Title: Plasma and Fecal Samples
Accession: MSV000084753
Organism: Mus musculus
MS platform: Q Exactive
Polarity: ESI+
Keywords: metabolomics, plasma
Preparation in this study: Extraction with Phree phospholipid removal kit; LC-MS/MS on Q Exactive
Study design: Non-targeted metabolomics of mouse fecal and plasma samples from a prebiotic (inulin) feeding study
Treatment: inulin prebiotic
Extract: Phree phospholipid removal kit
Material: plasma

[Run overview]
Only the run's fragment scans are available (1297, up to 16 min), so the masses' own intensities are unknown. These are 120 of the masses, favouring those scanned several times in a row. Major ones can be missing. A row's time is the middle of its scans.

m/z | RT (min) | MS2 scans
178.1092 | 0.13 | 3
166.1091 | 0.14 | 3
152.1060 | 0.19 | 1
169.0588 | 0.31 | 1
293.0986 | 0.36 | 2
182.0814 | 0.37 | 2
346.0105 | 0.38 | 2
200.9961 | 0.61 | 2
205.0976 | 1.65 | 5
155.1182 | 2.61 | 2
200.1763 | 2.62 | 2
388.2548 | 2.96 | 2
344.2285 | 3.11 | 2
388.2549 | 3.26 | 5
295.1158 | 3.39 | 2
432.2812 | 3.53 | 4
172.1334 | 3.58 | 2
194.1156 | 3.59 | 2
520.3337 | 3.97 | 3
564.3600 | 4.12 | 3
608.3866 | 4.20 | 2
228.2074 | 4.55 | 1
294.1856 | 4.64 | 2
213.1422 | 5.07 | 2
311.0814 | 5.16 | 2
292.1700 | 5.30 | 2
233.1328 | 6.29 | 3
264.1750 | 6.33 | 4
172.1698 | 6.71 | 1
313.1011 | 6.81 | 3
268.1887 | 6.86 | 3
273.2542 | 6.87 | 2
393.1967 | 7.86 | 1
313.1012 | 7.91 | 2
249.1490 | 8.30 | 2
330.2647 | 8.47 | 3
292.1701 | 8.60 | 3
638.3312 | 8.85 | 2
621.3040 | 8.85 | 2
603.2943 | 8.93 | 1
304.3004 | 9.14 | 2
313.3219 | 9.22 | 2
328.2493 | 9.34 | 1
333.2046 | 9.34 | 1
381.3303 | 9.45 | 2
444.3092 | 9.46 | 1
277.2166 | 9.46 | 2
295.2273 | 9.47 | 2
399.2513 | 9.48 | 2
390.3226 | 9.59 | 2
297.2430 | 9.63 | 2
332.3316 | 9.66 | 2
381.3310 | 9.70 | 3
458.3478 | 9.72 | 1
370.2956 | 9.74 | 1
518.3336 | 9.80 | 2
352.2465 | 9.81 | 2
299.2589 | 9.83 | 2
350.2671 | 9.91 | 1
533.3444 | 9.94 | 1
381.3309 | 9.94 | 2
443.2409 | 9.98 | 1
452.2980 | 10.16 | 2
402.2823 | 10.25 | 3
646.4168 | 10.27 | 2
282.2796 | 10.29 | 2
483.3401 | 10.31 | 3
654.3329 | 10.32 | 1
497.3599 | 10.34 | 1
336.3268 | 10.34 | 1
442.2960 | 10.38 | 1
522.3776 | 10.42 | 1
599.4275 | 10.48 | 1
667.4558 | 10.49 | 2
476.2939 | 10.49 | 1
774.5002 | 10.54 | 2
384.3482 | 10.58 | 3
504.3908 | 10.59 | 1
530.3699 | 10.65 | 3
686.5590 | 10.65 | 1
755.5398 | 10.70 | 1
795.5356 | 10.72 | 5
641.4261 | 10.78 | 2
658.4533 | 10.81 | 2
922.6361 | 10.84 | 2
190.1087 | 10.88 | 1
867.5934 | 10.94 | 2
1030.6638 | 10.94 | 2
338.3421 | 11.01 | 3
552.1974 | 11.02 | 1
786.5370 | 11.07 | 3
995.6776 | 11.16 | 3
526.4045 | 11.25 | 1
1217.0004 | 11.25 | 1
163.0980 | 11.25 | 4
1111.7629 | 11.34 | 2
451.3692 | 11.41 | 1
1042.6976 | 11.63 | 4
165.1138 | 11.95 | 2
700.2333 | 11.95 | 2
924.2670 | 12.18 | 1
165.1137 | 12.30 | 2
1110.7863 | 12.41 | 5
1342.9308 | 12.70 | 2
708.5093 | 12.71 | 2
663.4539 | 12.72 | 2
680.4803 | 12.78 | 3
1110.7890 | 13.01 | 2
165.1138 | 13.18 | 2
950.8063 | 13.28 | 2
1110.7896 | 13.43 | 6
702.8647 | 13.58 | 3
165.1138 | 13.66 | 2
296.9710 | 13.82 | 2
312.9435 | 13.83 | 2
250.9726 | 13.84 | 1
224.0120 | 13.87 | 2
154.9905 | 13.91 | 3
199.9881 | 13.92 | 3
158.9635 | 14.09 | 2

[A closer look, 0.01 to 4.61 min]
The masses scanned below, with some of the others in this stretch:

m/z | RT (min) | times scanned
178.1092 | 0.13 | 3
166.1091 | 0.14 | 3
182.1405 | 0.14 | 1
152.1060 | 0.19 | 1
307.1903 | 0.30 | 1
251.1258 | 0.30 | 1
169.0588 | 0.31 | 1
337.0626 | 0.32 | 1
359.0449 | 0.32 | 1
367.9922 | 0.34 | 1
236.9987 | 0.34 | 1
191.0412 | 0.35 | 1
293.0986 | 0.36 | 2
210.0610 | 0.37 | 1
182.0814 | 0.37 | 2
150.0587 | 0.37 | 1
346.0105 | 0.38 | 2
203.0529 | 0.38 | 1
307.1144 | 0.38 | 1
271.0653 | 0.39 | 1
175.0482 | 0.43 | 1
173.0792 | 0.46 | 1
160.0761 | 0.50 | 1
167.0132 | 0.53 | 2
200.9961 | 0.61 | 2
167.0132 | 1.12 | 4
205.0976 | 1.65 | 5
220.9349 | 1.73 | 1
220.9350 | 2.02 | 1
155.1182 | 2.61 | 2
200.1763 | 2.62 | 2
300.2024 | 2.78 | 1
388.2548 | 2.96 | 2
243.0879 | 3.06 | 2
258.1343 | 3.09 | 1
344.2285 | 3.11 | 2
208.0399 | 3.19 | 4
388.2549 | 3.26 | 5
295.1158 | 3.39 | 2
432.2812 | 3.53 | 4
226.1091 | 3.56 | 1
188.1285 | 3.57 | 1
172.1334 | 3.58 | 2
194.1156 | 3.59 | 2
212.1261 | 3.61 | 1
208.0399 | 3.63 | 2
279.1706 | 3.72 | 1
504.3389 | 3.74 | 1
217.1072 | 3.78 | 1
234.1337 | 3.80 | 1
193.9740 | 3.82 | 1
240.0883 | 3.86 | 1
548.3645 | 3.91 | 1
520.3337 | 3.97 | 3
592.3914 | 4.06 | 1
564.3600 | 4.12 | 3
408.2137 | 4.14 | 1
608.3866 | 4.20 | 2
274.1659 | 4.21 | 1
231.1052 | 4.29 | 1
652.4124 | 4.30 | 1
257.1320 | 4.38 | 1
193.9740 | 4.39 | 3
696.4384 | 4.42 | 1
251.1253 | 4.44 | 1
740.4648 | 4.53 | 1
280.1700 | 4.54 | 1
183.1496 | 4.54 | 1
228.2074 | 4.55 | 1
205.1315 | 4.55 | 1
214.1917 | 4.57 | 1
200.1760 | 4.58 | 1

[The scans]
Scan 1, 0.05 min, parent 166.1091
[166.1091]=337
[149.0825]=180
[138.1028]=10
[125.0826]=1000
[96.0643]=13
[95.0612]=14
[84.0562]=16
Composition C7H12N5+; not identified further. Confidence 1.00.
Fragment ions: m/z 125.0826 C5H9N4+ | m/z 149.0825 C7H9N4+ | m/z 166.1091 precursor

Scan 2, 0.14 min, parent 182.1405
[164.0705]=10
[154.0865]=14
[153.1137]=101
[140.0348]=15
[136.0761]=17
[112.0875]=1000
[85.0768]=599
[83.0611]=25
Likely formula C8H15N5 ([M+H]+, ion C8H16N5+). Confidence 0.93.
Fragment ions: m/z 85.0768 C4H9N2+ | m/z 112.0875 C5H10N3+ | m/z 153.1137 C7H13N4+
Possible structures for C8H15N5 [M+H]+ (probability): C1CNC(CNCC2=NCCN2)=N1, p=24% | none of these, p=76%

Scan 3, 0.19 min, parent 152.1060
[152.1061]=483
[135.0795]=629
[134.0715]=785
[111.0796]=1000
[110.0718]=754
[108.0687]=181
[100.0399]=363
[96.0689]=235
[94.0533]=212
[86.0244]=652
Mass differences fit NH3 to 135.0795. Small ions: 110.0718 C5H8N3+.

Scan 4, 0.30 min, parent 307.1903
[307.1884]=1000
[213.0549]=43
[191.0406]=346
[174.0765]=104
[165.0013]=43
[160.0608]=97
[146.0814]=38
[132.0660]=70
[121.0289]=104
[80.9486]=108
No annotation.

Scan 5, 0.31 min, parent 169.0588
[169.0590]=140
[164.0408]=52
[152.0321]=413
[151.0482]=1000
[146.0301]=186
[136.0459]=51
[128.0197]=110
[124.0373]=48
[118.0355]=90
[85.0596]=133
Likely formula C5H10N2O3 ([M+Na]+, ion C5H10N2NaO3+). A better scan would help confirm this. Confidence 0.92.
Fragment ions: m/z 124.0373 C4H7NNaO2+ | m/z 151.0482 C5H8N2NaO2+ | m/z 152.0321 C5H7NNaO3+ | m/z 169.0590 precursor
Possible structures for C5H10N2O3 [M+Na]+ (probability): Glutamine, NC(=O)CCC(N)C(=O)O, p=21% | Isoglutamine, NC(=O)C(N)CCC(=O)O, p=4% | none of these, p=75%

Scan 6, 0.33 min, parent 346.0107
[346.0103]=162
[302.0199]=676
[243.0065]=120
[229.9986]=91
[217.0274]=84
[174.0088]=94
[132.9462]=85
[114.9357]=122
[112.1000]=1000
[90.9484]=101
Likely iron adduct ion: FeC10H14N2O8+. A better scan would help confirm this. Confidence 0.67.

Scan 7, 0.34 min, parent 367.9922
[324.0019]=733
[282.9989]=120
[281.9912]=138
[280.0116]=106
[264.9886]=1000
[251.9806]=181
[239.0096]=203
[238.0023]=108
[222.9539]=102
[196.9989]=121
Reads as metal adduct ion. Confidence 0.78.

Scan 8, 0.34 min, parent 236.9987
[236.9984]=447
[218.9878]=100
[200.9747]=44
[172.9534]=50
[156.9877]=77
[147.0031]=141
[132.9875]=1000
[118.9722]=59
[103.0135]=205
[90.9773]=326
Reads as inorganic or metal-containing ion. A better scan would help confirm this. Confidence 0.78.

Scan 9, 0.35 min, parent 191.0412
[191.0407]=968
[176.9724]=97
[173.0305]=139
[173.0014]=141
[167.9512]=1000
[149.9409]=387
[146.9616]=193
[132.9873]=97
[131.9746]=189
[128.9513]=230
Appears at about the same time as scan 5, and together they fit one molecule, C5H10N2O3, as [M+Na]+ there and [M+2Na-H]+ here. Without that clue: Reads as inorganic or metal-containing ion. Confidence 0.65.

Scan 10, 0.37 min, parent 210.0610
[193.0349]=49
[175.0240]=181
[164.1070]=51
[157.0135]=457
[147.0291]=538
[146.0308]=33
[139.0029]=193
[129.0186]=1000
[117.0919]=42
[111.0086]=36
Neutral formula C6H8O7 ([M+NH4]+); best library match Citric acid, SMILES O=C(O)CC(O)(CC(=O)O)C(=O)O. Regioisomers cannot be ruled out by MS2.
Fragment ions: m/z 111.0086 C5H3O3+ | m/z 129.0186 C5H5O4+ | m/z 147.0291 C5H7O5+ | m/z 157.0135 C6H5O5+ | m/z 175.0240 C6H7O6+ | m/z 193.0349 C6H9O7+

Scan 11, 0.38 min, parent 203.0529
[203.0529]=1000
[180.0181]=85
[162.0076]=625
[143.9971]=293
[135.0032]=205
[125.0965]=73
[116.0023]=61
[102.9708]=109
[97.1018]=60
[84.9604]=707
Ion formula probably C6H12NaO6+. A better scan would help confirm this. Some main peaks are unassigned, so the spectrum may be mixed.

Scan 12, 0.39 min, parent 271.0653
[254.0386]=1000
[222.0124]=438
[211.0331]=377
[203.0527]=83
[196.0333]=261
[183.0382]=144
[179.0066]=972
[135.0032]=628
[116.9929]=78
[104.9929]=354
Mass differences fit NH3 to 254.0386, C2H5NO2 to 196.0333.

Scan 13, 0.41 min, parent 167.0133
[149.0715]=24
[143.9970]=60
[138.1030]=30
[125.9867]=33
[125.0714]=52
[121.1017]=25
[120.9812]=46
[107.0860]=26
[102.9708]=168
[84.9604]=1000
Reads as inorganic or metal-containing ion. Confidence 0.80.

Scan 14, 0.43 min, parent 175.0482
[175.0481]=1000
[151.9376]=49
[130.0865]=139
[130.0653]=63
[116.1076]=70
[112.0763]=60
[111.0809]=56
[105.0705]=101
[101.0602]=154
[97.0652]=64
Ion formula probably C7H8N2NaO2+. Another ion of the same compound would help confirm this.

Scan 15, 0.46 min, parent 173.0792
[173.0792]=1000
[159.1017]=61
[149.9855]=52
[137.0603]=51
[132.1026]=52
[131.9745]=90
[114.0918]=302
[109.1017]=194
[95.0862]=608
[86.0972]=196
Unassigned.

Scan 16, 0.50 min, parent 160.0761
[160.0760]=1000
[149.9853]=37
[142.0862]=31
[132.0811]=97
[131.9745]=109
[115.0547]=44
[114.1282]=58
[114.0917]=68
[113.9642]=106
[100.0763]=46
Likely formula C10H9NO ([M+H]+, ion C10H10NO+).

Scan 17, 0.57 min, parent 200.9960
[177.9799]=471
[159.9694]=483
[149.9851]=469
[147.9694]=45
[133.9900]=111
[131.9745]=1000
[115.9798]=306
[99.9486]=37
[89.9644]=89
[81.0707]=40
Reads as inorganic or metal-containing ion. Confidence 0.80.

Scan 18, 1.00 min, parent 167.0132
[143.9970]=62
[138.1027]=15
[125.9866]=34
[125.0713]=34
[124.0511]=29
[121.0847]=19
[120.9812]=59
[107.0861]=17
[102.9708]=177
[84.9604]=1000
Reads as inorganic or metal-containing ion. Confidence 0.80.

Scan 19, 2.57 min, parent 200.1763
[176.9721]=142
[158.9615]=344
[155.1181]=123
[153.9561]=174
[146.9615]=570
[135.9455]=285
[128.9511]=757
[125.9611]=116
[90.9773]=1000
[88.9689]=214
Mass differences fit C2H7N to 155.1181.

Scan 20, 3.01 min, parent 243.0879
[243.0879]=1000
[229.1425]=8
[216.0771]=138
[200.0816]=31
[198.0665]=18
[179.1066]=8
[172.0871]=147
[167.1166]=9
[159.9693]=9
[M+H]+ of C12H10N4O2, probably lumichrome, Cc1cc2nc3[nH]c(=O)[nH]c(=O)c3nc2cc1C. Confidence 0.77.
Fragment ions: m/z 172.0871 C10H10N3+ | m/z 198.0665 C11H8N3O+ | m/z 200.0816 C11H10N3O+ | m/z 216.0771 C11H10N3O2+ | m/z 243.0879 precursor
Possible structures for C12H10N4O2 [M+H]+ (probability): lumichrome, Cc1cc2nc3[nH]c(=O)[nH]c(=O)c3nc2cc1C, p=77% | none of these, p=23%

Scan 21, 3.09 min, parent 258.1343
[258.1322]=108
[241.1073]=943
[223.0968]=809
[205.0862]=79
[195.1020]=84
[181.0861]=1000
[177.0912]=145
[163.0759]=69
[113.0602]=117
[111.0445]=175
Composition C12H20NO5+; not identified further. Confidence 1.00.
Fragment ions: m/z 111.0445 C6H7O2+ | m/z 113.0602 C6H9O2+ | m/z 163.0759 C10H11O2+ | m/z 177.0912 C11H13O2+ | m/z 181.0861 C10H13O3+ | m/z 195.1020 C11H15O3+ | m/z 205.0862 C12H13O3+ | m/z 223.0968 C12H15O4+ | m/z 241.1073 C12H17O5+ | m/z 258.1322 precursor

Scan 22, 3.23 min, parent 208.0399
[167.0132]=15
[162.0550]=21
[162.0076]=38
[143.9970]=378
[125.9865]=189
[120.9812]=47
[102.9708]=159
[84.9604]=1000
Likely calcium adduct ion: CaC7H10N3O2+. Confidence 0.80.

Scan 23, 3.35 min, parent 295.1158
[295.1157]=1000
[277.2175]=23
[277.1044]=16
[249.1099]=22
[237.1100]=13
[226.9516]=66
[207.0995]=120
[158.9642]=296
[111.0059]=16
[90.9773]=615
Ion formula probably C13H20NaO6+. This spectrum alone may not be enough to confirm it.

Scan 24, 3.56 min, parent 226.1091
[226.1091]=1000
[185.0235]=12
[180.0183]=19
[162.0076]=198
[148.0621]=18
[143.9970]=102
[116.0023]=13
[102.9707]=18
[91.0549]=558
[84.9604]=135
[M+H]+ of C12H11N5; best candidate, uncertain: N-Benzyladenine, c1ccc(CNc2ncnc3nc[nH]c23)cc1. Confidence 0.68.
Fragment ions: m/z 91.0549 C7H7+ | m/z 226.1091 precursor
Possible structures for C12H11N5 [M+H]+ (probability): N-Benzyladenine, c1ccc(CNc2ncnc3nc[nH]c23)cc1, p=68% | none of these, p=32%

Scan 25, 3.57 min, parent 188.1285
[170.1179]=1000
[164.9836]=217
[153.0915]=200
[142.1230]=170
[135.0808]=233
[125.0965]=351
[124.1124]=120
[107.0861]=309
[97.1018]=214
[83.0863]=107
[M+H]+ of C9H17NO3; best candidate, uncertain: 9-amino-9-oxononanoic acid, NC(=O)CCCCCCCC(=O)O. Confidence 0.53.
Fragment ions: m/z 83.0863 C6H11+ | m/z 97.1018 C7H13+ | m/z 107.0861 C8H11+ | m/z 124.1124 C8H14N+ | m/z 125.0965 C8H13O+ | m/z 135.0808 C9H11O+ | m/z 142.1230 C8H16NO+ | m/z 153.0915 C9H13O2+ | m/z 170.1179 C9H16NO2+
Possible structures for C9H17NO3 [M+H]+ (probability): 9-amino-9-oxononanoic acid, NC(=O)CCCCCCCC(=O)O, p=53% | 8-amino-7-oxononanoic acid, CC(N)C(=O)CCCCCC(=O)O, p=7% | 8-amino-2-methyl-8-oxooctanoic acid, CC(CCCCCC(N)=O)C(=O)O, p=5% | none of these, p=35%

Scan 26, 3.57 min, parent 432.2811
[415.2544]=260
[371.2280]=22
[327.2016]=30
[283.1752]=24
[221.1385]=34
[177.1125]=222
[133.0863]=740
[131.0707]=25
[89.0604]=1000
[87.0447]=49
[M+NH4]+ of C18H38O10, probably Nonaethylene glycol, OCCOCCOCCOCCOCCOCCOCCOCCOCCO. Confidence 0.88.
Fragment ions: m/z 87.0447 C4H7O2+ | m/z 89.0604 C4H9O2+ (piece *CCOCCO) | m/z 133.0863 C6H13O3+ (piece *CCOCCOCCO) | m/z 177.1125 C8H17O4+ (piece *CCOCCOCCOCCO) | m/z 415.2544 C18H39O10+
Possible structures for C18H38O10 [M+NH4]+ (probability): Nonaethylene glycol, OCCOCCOCCOCCOCCOCCOCCOCCOCCO, p=88% | none of these, p=12%

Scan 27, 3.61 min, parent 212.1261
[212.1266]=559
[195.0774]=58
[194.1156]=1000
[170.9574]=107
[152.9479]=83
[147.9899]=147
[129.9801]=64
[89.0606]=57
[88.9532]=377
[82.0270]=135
Mass differences fit H2O to 194.1156. Small ions: 89.0606 C4H9O2+.

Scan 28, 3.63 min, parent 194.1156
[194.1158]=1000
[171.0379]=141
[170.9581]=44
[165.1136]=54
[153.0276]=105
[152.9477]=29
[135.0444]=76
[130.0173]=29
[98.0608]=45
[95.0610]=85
Composition C9H17NNaO2+; not identified further. Another ion of the same compound would help confirm this.

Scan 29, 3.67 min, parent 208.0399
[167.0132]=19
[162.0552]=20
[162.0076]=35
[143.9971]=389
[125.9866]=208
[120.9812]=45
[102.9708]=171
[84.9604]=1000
Likely calcium adduct ion: CaC7H10N3O2+. Confidence 0.80.

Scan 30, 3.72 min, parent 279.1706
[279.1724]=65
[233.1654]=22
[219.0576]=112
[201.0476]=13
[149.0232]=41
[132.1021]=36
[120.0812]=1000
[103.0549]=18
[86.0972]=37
[M+H]+ of C15H22N2O3; a weak lead is H-Phe-Leu-OH, CC(C)CC(NC(=O)C(N)Cc1ccccc1)C(=O)O or something close to it. Confidence 0.54.
Fragment ions: m/z 120.0812 C8H10N+ | m/z 149.0232 C8H5O3+ | m/z 279.1724 precursor

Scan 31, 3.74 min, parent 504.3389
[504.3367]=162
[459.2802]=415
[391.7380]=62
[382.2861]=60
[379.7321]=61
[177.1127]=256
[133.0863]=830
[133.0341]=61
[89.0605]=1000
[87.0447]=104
[M+NH4]+ of C22H46O11; best candidate, uncertain: CCOCCOCCOCCOCCOCCOCCOCCOCCOCCOCCO. Confidence 0.62. Likely class: Organooxygen compounds.
Fragment ions: m/z 87.0447 C4H7O2+ | m/z 89.0605 C4H9O2+ | m/z 133.0863 C6H13O3+ | m/z 177.1127 C8H17O4+ | m/z 459.2802 C20H43O11+ | m/z 504.3367 precursor
Possible structures for C22H46O11 [M+NH4]+ (probability): CCOCCOCCOCCOCCOCCOCCOCCOCCOCCOCCO, p=62% | OCCOCCOCCOCCOCCCCOCCOCCOCCOCCOCCO, p=3% | none of these, p=35%

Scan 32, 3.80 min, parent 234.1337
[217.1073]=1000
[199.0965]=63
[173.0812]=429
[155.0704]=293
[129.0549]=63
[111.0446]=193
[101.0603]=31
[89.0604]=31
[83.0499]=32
Composition C10H20NO5+; not identified further. Confidence 1.00.
Fragment ions: m/z 111.0446 C6H7O2+ | m/z 129.0549 C6H9O3+ | m/z 155.0704 C8H11O3+ | m/z 173.0812 C8H13O4+ | m/z 199.0965 C10H15O4+ | m/z 217.1073 C10H17O5+

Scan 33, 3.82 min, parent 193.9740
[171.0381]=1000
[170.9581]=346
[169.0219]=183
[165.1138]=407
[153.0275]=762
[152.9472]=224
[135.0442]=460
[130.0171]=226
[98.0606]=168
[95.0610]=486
Unassigned.

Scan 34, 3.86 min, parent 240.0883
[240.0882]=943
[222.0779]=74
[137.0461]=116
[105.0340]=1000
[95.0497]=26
[M+H]+ of C12H9N5O, probably N-(7H-purin-6-yl)benzamide, O=C(Nc1ncnc2nc[nH]c12)c1ccccc1. Confidence 0.71.
Fragment ions: m/z 105.0340 C7H5O+ benzoyl | m/z 137.0461 C5H5N4O+ | m/z 222.0779 C12H8N5+ | m/z 240.0882 precursor
Possible structures for C12H9N5O [M+H]+ (probability): N-(7H-purin-6-yl)benzamide, O=C(Nc1ncnc2nc[nH]c12)c1ccccc1, p=71% | none of these, p=29%

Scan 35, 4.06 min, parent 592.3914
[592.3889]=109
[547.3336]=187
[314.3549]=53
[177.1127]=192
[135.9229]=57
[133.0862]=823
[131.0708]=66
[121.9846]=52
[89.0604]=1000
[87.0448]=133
Likely formula C26H54O13 ([M+NH4]+, ion C26H58NO13+). Confidence 0.76. Likely class: Organooxygen compounds.
Fragment ions: m/z 87.0448 C4H7O2+ | m/z 89.0604 C4H9O2+ | m/z 131.0708 C6H11O3+ | m/z 133.0862 C6H13O3+ | m/z 177.1127 C8H17O4+ | m/z 547.3336 C24H51O13+ | m/z 592.3889 precursor
Possible structures for C26H54O13 [M+NH4]+ (probability): CCOCCOCCOCCOCCOCCOCCOCCOCCOCCOCCOCCOCCO, p=43% | OCCOCCOCCOCCOCCOCCCCOCCOCCOCCOCCOCCOCCO, p=5% | none of these, p=52%

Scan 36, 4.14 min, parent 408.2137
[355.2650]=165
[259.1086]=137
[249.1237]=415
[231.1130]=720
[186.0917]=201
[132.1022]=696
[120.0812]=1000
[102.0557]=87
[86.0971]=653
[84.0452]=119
[M+H]+ of C20H29N3O6; a weak lead is Glu-Phe-Ile, CCC(C)C(NC(=O)C(Cc1ccccc1)NC(=O)C(N)CCC(=O)O)C(=O)O or something close to it. Confidence 0.52.
Fragment ions: m/z 84.0452 C4H6NO+ | m/z 86.0971 C5H12N+ | m/z 102.0557 C4H8NO2+ | m/z 120.0812 C8H10N+ | m/z 132.1022 C6H14NO2+ | m/z 186.0917 C12H12NO+ | m/z 231.1130 C13H15N2O2+ | m/z 249.1237 C13H17N2O3+ | m/z 259.1086 C14H15N2O3+
Possible structures for C20H29N3O6 [M+H]+ (probability): Glu-Phe-Ile, CCC(C)C(NC(=O)C(Cc1ccccc1)NC(=O)C(N)CCC(=O)O)C(=O)O, p=8% | Glu-Phe-Leu, CC(C)CC(NC(=O)C(Cc1ccccc1)NC(=O)C(N)CCC(=O)O)C(=O)O, p=7% | none of these, p=85%

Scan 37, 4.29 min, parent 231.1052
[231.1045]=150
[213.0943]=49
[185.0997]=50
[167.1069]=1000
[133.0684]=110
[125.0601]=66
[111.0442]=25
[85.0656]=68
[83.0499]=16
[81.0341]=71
Ion formula probably C11H19O3S+. Confidence 0.83.
Fragment ions: m/z 81.0341 C5H5O+ | m/z 85.0656 C5H9O+ | m/z 125.0601 C7H9O2+ | m/z 133.0684 C6H13OS+ | m/z 167.1069 C10H15O2+ | m/z 185.0997 C10H17OS+ | m/z 213.0943 C11H17O2S+ | m/z 231.1045 precursor

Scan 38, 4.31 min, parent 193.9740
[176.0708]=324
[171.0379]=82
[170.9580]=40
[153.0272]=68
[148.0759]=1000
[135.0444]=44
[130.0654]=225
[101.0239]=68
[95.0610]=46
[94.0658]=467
No annotation.

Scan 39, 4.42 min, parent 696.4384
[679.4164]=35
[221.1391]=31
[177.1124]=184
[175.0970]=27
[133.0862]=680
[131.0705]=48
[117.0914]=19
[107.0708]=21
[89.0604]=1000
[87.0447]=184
[M+NH4]+ of C30H62O16, probably HO-PEG15-OH, OCCOCCOCCOCCOCCOCCOCCOCCOCCOCCOCCOCCOCCOCCOCCO. Confidence 0.89. Likely class: Organooxygen compounds.
Fragment ions: m/z 87.0447 C4H7O2+ | m/z 89.0604 C4H9O2+ (piece *CCOCCO) | m/z 131.0705 C6H11O3+ | m/z 133.0862 C6H13O3+ (piece *CCOCCOCCO) | m/z 177.1124 C8H17O4+ (piece *CCOCCOCCOCCO)
Possible structures for C30H62O16 [M+NH4]+ (probability): HO-PEG15-OH, OCCOCCOCCOCCOCCOCCOCCOCCOCCOCCOCCOCCOCCOCCOCCO, p=89% | none of these, p=11%

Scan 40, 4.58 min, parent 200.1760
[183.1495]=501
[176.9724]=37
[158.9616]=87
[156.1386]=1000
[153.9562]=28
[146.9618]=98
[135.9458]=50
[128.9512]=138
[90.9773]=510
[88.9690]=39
Composition C10H22N3O+; not identified further. Confidence 0.97.
Fragment ions: m/z 156.1386 C9H18NO+ | m/z 183.1495 C10H19N2O+

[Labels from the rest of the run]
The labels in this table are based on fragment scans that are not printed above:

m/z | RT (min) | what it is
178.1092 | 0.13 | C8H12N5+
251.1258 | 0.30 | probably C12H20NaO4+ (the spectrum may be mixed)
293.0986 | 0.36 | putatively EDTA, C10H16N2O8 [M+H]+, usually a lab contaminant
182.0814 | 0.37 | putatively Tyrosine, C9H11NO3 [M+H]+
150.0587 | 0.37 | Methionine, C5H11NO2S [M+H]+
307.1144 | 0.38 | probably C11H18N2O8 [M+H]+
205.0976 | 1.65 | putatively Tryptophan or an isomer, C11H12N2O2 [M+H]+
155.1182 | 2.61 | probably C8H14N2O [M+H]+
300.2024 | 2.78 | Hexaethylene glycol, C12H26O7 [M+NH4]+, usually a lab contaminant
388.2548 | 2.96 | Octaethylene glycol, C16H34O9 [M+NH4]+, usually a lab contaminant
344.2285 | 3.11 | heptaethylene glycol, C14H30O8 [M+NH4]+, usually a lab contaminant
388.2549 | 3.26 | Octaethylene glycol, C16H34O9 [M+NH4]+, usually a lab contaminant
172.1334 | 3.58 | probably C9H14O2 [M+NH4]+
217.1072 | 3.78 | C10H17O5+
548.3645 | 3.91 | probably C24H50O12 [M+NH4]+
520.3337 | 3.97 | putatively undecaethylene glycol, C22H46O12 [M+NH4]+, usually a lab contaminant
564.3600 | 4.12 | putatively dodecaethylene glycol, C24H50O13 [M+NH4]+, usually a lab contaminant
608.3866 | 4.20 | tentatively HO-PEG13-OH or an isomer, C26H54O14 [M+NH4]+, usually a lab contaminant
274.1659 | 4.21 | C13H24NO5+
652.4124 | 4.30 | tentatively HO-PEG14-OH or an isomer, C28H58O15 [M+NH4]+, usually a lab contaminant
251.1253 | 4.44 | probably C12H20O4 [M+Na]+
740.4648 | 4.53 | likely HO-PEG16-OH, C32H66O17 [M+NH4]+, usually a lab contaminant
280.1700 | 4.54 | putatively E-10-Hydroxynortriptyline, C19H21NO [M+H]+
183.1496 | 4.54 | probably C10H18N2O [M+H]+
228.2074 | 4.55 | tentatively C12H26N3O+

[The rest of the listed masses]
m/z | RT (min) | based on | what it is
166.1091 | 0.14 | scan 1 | C7H12N5+
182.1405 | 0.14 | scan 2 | probably C8H15N5 [M+H]+
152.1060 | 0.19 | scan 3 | unknown
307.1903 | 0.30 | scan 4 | unknown
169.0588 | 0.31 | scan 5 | probably C5H10N2O3 [M+Na]+
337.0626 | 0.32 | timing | probably [M+2Na-H]+ of the molecule that gives 293.0986 (putatively EDTA), usually a lab contaminant
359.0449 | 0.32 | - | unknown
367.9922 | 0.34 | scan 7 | probably a metal adduct ion
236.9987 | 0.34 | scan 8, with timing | probably [M+2Na-H]+ of the molecule that gives 210.0610 (putatively Citric acid)
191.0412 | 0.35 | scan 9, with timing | probably [M+2Na-H]+ of the molecule that gives 169.0588 (C5H10N2O3)
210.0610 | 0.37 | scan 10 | putatively Citric acid, C6H8O7 [M+NH4]+
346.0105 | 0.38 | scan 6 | probably an iron adduct ion
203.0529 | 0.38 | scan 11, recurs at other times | tentatively C6H12NaO6+ (the spectrum may be mixed) (perhaps background, or a peak's tail)
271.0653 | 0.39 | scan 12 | unknown
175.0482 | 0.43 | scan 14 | tentatively C7H8N2NaO2+
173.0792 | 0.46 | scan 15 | unknown
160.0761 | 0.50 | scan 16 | probably C10H9NO [M+H]+
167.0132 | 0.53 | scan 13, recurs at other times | probably an inorganic or metal-containing ion (perhaps background, or a peak's tail)
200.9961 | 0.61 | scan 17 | probably an inorganic or metal-containing ion
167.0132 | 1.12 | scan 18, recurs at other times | probably an inorganic or metal-containing ion (perhaps background, or a peak's tail)
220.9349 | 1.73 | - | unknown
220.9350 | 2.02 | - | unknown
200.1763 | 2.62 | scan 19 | unknown
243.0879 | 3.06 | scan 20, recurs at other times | likely lumichrome, C12H10N4O2 [M+H]+ (perhaps background, or a peak's tail)
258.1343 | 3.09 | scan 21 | C12H20NO5+
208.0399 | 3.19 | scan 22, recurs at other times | probably a calcium adduct ion (perhaps background, or a peak's tail)
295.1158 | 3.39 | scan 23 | tentatively C13H20NaO6+
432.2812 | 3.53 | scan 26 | likely Nonaethylene glycol, C18H38O10 [M+NH4]+, usually a lab contaminant
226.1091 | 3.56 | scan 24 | tentatively N-Benzyladenine, C12H11N5 [M+H]+
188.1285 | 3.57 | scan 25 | tentatively 9-amino-9-oxononanoic acid, C9H17NO3 [M+H]+
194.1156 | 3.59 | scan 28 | probably C9H17NNaO2+
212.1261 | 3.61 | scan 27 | unknown
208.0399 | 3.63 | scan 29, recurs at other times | probably a calcium adduct ion (perhaps background, or a peak's tail)
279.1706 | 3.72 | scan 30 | tentatively H-Phe-Leu-OH or an isomer, C15H22N2O3 [M+H]+
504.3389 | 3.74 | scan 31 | tentatively CCOCCOCCOCCOCCOCCOCCOCCOCCOCCOCCO, C22H46O11 [M+NH4]+, usually a lab contaminant
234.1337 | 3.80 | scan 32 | C10H20NO5+
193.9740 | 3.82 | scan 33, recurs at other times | unknown (perhaps background, or a peak's tail)
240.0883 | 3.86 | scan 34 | likely N-(7H-purin-6-yl)benzamide, C12H9N5O [M+H]+
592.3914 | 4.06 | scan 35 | probably C26H54O13 [M+NH4]+
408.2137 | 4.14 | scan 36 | tentatively Glu-Phe-Ile or an isomer, C20H29N3O6 [M+H]+
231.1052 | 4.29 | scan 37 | tentatively C11H19O3S+
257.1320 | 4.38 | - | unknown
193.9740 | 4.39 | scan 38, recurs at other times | unknown (perhaps background, or a peak's tail)
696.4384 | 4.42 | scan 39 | likely HO-PEG15-OH, C30H62O16 [M+NH4]+, usually a lab contaminant
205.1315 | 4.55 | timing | probably [M+Na]+ of the molecule that gives 183.1496 (C10H18N2O)
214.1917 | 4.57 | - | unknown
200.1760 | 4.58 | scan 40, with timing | probably [M+NH4]+ of the molecule that gives 183.1496 (C10H18N2O)

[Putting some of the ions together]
- At 0.31 min, 2 masses probably come from one molecule, C5H10N2O3: 169.0588 [M+Na]+ and 191.0412 [M+2Na-H]+.
- At 0.36 min, 2 masses probably come from one molecule, putatively EDTA (C10H16N2O8), usually a lab contaminant: 293.0986 [M+H]+ and 337.0626 [M+2Na-H]+.
- At 0.37 min, 2 masses probably come from one molecule, putatively Citric acid (C6H8O7): 210.0610 [M+NH4]+ and 236.9987 [M+2Na-H]+.
- At 4.54 min, 3 masses probably come from one molecule, C10H18N2O: 183.1496 [M+H]+, 205.1315 [M+Na]+ and 200.1760 [M+NH4]+.